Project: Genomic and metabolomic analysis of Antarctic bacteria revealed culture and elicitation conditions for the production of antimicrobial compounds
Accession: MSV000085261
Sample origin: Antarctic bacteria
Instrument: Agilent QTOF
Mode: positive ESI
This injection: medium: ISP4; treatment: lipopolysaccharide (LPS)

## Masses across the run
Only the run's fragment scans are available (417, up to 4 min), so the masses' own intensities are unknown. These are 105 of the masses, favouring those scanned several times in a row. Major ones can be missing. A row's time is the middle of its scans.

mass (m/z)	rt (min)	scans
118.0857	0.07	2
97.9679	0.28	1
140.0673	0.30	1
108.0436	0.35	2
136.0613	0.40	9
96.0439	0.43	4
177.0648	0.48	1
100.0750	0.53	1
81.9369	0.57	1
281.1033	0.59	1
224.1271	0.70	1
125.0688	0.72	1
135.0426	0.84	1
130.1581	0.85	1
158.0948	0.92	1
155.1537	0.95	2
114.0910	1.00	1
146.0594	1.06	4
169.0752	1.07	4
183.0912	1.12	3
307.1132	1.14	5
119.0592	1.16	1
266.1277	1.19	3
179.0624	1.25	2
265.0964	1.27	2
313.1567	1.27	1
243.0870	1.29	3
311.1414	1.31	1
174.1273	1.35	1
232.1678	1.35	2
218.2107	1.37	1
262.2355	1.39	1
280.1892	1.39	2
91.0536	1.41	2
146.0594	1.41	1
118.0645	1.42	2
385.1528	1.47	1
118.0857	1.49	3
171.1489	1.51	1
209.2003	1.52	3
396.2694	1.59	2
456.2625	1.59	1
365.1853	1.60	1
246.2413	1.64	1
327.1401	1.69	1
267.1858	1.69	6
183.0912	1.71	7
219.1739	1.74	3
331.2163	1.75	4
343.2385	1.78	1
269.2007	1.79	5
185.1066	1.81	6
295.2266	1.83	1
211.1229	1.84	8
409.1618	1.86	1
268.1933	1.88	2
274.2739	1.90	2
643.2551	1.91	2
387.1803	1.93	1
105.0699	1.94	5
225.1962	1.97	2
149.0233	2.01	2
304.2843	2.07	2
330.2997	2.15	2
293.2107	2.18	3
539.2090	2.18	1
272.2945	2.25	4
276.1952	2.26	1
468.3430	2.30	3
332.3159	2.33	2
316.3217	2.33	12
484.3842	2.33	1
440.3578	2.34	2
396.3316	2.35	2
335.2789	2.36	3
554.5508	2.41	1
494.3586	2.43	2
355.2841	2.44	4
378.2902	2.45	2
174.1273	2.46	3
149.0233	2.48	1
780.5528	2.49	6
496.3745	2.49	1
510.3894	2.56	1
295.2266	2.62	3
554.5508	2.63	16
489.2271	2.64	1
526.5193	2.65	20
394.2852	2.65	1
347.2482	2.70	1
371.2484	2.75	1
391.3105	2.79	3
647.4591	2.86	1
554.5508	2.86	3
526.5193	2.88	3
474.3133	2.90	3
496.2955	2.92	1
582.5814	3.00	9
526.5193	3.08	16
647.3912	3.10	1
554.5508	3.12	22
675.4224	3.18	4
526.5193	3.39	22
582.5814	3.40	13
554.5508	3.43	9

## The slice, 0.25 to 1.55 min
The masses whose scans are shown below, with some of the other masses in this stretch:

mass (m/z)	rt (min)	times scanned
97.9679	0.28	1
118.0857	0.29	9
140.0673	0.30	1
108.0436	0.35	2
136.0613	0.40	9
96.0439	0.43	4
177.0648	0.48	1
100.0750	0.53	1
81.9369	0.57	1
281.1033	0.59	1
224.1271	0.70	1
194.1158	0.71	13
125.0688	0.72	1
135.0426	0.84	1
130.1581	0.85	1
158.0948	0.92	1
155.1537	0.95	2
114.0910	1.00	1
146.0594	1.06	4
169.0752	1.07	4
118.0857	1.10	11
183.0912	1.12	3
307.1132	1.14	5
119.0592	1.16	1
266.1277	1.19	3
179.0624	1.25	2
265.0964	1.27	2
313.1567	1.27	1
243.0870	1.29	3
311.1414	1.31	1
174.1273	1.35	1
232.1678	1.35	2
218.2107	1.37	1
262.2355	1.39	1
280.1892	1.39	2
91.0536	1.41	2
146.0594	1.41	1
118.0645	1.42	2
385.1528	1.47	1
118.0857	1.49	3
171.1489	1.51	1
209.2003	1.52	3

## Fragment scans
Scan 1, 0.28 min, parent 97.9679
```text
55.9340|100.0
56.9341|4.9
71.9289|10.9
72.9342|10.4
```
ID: Likely inorganic or metal-containing ion.

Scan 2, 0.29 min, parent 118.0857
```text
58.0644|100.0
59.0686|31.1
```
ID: The ion is C5H12NO2+. This scan alone may not settle the call.

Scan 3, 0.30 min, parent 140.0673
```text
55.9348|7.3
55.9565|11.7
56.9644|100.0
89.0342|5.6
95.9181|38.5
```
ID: The ion is C5H11NNaO2+. Another ion of the same compound would help confirm this. Some main peaks are unassigned, so the spectrum may be mixed.

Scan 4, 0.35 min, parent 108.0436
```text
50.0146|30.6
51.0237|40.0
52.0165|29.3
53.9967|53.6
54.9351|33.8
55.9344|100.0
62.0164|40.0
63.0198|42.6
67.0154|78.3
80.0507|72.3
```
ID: The ion is C6H6NO+.

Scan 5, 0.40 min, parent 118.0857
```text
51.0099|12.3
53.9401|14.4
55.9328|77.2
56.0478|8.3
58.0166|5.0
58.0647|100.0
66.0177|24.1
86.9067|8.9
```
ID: The ion is C5H12NO2+. This scan alone may not settle the call. Some main peaks are unassigned, so the spectrum may be mixed.

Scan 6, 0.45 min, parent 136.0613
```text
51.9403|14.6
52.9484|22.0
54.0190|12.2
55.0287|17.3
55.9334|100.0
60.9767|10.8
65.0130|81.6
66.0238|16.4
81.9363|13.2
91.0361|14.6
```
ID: The ion is C5H6N5+. This scan alone may not settle the call. Some main peaks are unassigned, so the spectrum may be mixed.

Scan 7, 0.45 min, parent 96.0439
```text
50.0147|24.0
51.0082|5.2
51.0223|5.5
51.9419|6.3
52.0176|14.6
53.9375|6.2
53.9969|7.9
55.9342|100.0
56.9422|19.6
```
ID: Best ion formula, uncertain: C5H6NO+. Some main peaks are unassigned, so the spectrum may be mixed.

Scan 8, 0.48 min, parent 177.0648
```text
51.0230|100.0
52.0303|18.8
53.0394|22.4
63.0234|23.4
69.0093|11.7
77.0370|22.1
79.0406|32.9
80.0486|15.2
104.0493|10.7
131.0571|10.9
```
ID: Ion C9H9N2O2+, likely [M+H]+ of C9H8N2O2; structure open. This scan alone may not settle the call.

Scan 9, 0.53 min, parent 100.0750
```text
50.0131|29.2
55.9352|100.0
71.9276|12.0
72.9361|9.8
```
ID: Best ion formula, uncertain: C5H10NO+. Some main peaks are unassigned, so the spectrum may be mixed.

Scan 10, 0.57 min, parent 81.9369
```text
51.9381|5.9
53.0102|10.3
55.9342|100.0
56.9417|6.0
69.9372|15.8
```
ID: Likely inorganic or metal-containing ion.

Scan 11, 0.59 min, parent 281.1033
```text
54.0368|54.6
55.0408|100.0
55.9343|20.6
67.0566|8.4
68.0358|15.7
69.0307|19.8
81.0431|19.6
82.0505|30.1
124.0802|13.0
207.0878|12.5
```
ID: The ion is C18H14N2Na+. Another ion of the same compound would help confirm this.

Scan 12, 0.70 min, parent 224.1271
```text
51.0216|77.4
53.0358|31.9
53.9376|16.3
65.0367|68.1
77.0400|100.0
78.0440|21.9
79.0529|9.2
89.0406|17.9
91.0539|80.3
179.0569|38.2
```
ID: The ion is C12H18NO3+. This scan alone may not settle the call.

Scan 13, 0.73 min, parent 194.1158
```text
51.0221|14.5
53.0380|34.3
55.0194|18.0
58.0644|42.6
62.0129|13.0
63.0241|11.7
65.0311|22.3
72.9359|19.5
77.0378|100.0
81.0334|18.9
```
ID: Ion C11H16NO2+, likely [M+H]+ of C11H15NO2; structure open.

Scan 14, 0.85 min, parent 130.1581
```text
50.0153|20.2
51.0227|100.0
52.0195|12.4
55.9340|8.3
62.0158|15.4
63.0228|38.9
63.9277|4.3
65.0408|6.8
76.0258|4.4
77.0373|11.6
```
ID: The ion is C8H20N+.

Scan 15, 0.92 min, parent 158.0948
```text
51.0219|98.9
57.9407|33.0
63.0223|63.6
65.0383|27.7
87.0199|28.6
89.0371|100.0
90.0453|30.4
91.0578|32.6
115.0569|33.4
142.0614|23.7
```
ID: Formula candidates: C11H12N+ 0.86. The first would be C11H11N as [M+H]+.

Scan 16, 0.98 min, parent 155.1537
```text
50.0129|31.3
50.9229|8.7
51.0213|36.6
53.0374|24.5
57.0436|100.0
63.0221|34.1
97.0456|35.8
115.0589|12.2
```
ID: Best ion formula, uncertain: C9H19N2+.

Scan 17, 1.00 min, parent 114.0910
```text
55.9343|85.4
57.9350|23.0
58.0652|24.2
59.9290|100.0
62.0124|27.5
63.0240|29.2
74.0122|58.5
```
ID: Best ion formula, uncertain: C6H12NO+. This scan alone may not settle the call. Some main peaks are unassigned, so the spectrum may be mixed.

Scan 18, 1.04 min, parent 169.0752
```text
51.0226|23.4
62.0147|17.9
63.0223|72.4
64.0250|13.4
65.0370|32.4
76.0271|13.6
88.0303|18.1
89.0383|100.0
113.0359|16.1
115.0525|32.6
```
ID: [M+H]+ of C11H8N2; best candidate, uncertain: Norharman, c1ccc2c(c1)[nH]c1cnccc12.
Ranked candidates for C11H8N2 [M+H]+: Norharman, c1ccc2c(c1)[nH]c1cnccc12, p=0.53; C1=Cc2c[nH]c3cccc(c23)C=N1, p=0.04; not listed, p=0.43

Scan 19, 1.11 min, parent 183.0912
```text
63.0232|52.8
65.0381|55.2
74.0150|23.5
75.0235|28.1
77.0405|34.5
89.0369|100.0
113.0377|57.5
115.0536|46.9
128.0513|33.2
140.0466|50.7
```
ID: [M+H]+ of C12H10N2; best candidate, uncertain: Harman, Cc1nccc2c1[nH]c1ccccc12.
Ranked candidates for C12H10N2 [M+H]+: Harman, Cc1nccc2c1[nH]c1ccccc12, p=0.53; Marinoquinoline A, Cc1nc2ccccc2c2cc[nH]c12, p=0.03; not listed, p=0.44

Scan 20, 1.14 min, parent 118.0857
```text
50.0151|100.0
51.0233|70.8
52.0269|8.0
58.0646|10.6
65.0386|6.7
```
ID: Best ion formula, uncertain: C5H12NO2+. Likely class: Carboxylic acids and derivatives.

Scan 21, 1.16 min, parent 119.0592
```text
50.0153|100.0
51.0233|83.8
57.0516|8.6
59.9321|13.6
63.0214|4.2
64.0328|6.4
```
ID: Ion C7H7N2+, likely [M+H]+ of C7H6N2; structure open.
Ranked candidates for C7H6N2 [M+H]+: bis(prop-2-ynyl)cyanamide, C#CCN(C#N)CC#C, p=0.08; 1,2-diazabicyclo[4.2.1]nona-2,4,6(9),7-tetraene, C1=Cc2ccn(c2)N=C1, p=0.05; 2-ethenyl-1-isocyanocyclopropane-1-carbonitrile, [C-]#[N+]C1(C#N)CC1C=C, p=0.04; not listed, p=0.83

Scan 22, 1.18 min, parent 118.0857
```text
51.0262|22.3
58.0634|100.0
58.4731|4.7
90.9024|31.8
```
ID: The ion is C5H12NO2+.

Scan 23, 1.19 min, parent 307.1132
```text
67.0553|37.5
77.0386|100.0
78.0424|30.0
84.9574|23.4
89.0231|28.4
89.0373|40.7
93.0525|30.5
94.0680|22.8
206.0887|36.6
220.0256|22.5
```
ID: By mass alone: 89.0231 C3H5O3+, 77.0386 C6H5+, 67.0553 C5H7+.

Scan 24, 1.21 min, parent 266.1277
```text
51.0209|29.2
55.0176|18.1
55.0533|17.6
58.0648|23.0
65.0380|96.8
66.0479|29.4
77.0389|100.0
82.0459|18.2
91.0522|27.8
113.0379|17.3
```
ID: Ion C16H16N3O+, likely [M+H]+ of C16H15N3O; structure open.

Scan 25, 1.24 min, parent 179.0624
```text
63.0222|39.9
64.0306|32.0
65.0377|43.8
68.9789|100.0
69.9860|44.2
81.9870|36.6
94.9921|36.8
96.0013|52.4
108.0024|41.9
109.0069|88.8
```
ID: [M+H]+ of C9H10N2S; best candidate, uncertain: N,N-dimethyl-1,3-benzothiazol-2-amine, CN(C)c1nc2ccccc2s1. This scan alone may not settle the call.
Ranked candidates for C9H10N2S [M+H]+: N,N-dimethyl-1,3-benzothiazol-2-amine, CN(C)c1nc2ccccc2s1, p=0.57; not listed, p=0.43

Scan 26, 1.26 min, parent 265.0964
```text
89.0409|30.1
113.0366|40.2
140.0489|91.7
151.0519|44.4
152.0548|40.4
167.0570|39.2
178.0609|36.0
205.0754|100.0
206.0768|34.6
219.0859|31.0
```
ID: The ion is C16H13N2O2+. This scan alone may not settle the call. Some main peaks are unassigned, so the spectrum may be mixed.

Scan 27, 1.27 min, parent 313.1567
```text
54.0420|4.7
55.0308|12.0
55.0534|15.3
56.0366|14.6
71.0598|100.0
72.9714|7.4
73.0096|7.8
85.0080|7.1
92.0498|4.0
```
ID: Formula candidates: C15H25N2O3S+ 0.18. By mass alone: 71.0598 C3H7N2+, 55.0534 C4H7+.

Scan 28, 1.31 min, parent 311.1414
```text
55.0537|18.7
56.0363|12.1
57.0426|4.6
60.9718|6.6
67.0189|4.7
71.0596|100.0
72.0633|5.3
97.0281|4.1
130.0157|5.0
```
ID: Formula candidates: C15H23N2O3S+ 0.20. By mass alone: 71.0596 C3H7N2+, 55.0537 C4H7+.

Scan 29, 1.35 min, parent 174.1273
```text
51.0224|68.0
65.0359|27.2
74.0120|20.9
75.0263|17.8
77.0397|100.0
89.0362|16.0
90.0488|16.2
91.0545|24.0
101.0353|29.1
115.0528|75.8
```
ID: [M+H]+ of C12H15N; best candidate, uncertain: 2,2,4-Trimethyl-1,2-dihydroquinoline, CC1=CC(C)(C)Nc2ccccc21.
Ranked candidates for C12H15N [M+H]+: 2,2,4-Trimethyl-1,2-dihydroquinoline, CC1=CC(C)(C)Nc2ccccc21, p=0.55; not listed, p=0.45

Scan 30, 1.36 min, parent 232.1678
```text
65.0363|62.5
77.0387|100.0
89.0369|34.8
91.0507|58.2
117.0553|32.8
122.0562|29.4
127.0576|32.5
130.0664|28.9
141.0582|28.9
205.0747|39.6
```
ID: By mass alone: 77.0387 C6H5+.

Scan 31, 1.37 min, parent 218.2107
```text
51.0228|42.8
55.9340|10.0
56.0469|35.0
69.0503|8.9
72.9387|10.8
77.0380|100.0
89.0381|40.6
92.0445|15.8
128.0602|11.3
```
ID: Best ion formula, uncertain: C12H28NO2+.

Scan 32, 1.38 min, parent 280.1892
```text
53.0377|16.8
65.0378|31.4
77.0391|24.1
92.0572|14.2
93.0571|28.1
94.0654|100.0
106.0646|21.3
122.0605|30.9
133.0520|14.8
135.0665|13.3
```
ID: Ion C16H26NO3+, likely [M+H]+ of C16H25NO3; structure open. Likely class: Pyridines and derivatives.

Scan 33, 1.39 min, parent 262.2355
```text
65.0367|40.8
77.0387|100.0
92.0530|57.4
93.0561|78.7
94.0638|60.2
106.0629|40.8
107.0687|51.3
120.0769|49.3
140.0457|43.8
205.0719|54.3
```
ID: Best ion formula, uncertain: C14H32NO3+. This scan alone may not settle the call.

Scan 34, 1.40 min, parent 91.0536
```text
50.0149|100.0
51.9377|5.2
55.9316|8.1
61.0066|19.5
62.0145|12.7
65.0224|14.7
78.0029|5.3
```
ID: The ion is C7H7+. This scan alone may not settle the call.

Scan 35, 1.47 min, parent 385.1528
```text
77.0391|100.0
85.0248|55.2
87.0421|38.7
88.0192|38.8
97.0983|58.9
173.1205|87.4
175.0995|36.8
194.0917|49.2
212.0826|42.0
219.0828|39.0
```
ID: By mass alone: 87.0421 C4H7O2+, 77.0391 C6H5+.

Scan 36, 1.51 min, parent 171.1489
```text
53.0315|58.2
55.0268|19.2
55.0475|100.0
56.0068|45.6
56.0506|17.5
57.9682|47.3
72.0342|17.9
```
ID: The ion is C9H19N2O+. This scan alone may not settle the call. Some main peaks are unassigned, so the spectrum may be mixed.

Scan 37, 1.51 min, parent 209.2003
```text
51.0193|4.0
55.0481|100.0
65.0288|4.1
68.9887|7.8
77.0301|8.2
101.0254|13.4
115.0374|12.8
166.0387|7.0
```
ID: The ion is C13H25N2+. This scan alone may not settle the call. Some main peaks are unassigned, so the spectrum may be mixed.

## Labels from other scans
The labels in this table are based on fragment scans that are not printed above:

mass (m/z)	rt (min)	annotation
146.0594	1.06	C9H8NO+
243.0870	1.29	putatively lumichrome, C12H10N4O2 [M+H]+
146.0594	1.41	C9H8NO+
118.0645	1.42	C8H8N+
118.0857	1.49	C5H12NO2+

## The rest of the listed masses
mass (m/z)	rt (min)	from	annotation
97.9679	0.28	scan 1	probably an inorganic or metal-containing ion
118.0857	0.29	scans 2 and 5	probably C5H12NO2+
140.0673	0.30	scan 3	probably C5H11NNaO2+ (the spectrum may be mixed)
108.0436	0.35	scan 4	C6H6NO+
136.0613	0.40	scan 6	probably C5H6N5+ (the spectrum may be mixed)
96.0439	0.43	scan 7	tentatively C5H6NO+ (the spectrum may be mixed)
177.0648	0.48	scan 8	probably C9H8N2O2 [M+H]+
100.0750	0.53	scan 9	tentatively C5H10NO+ (the spectrum may be mixed)
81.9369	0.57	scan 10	probably an inorganic or metal-containing ion
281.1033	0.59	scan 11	probably C18H14N2Na+
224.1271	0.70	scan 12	probably C12H18NO3+
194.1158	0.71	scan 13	probably C11H15NO2 [M+H]+
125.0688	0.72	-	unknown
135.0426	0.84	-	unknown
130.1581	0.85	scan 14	probably C8H20N+
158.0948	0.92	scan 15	unknown
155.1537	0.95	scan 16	tentatively C9H19N2+
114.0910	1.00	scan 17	tentatively C6H12NO+ (the spectrum may be mixed)
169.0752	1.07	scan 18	tentatively Norharman, C11H8N2 [M+H]+
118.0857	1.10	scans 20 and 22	tentatively C5H12NO2+
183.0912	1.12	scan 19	tentatively Harman, C12H10N2 [M+H]+
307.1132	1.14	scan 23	unknown
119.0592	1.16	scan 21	probably C7H6N2 [M+H]+
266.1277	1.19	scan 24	probably C16H15N3O [M+H]+
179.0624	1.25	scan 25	tentatively N,N-dimethyl-1,3-benzothiazol-2-amine, C9H10N2S [M+H]+, usually a lab contaminant
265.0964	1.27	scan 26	probably C16H13N2O2+ (the spectrum may be mixed)
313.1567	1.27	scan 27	unknown
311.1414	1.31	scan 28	unknown
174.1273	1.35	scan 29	tentatively 2,2,4-Trimethyl-1,2-dihydroquinoline, C12H15N [M+H]+, usually a lab contaminant
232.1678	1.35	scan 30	unknown
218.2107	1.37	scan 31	tentatively C12H28NO2+
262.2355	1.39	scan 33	tentatively C14H32NO3+
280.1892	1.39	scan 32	probably C16H25NO3 [M+H]+
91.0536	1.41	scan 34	probably C7H7+
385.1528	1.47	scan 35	unknown
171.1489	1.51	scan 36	probably C9H19N2O+ (the spectrum may be mixed)
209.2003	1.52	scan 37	probably C13H25N2+ (the spectrum may be mixed)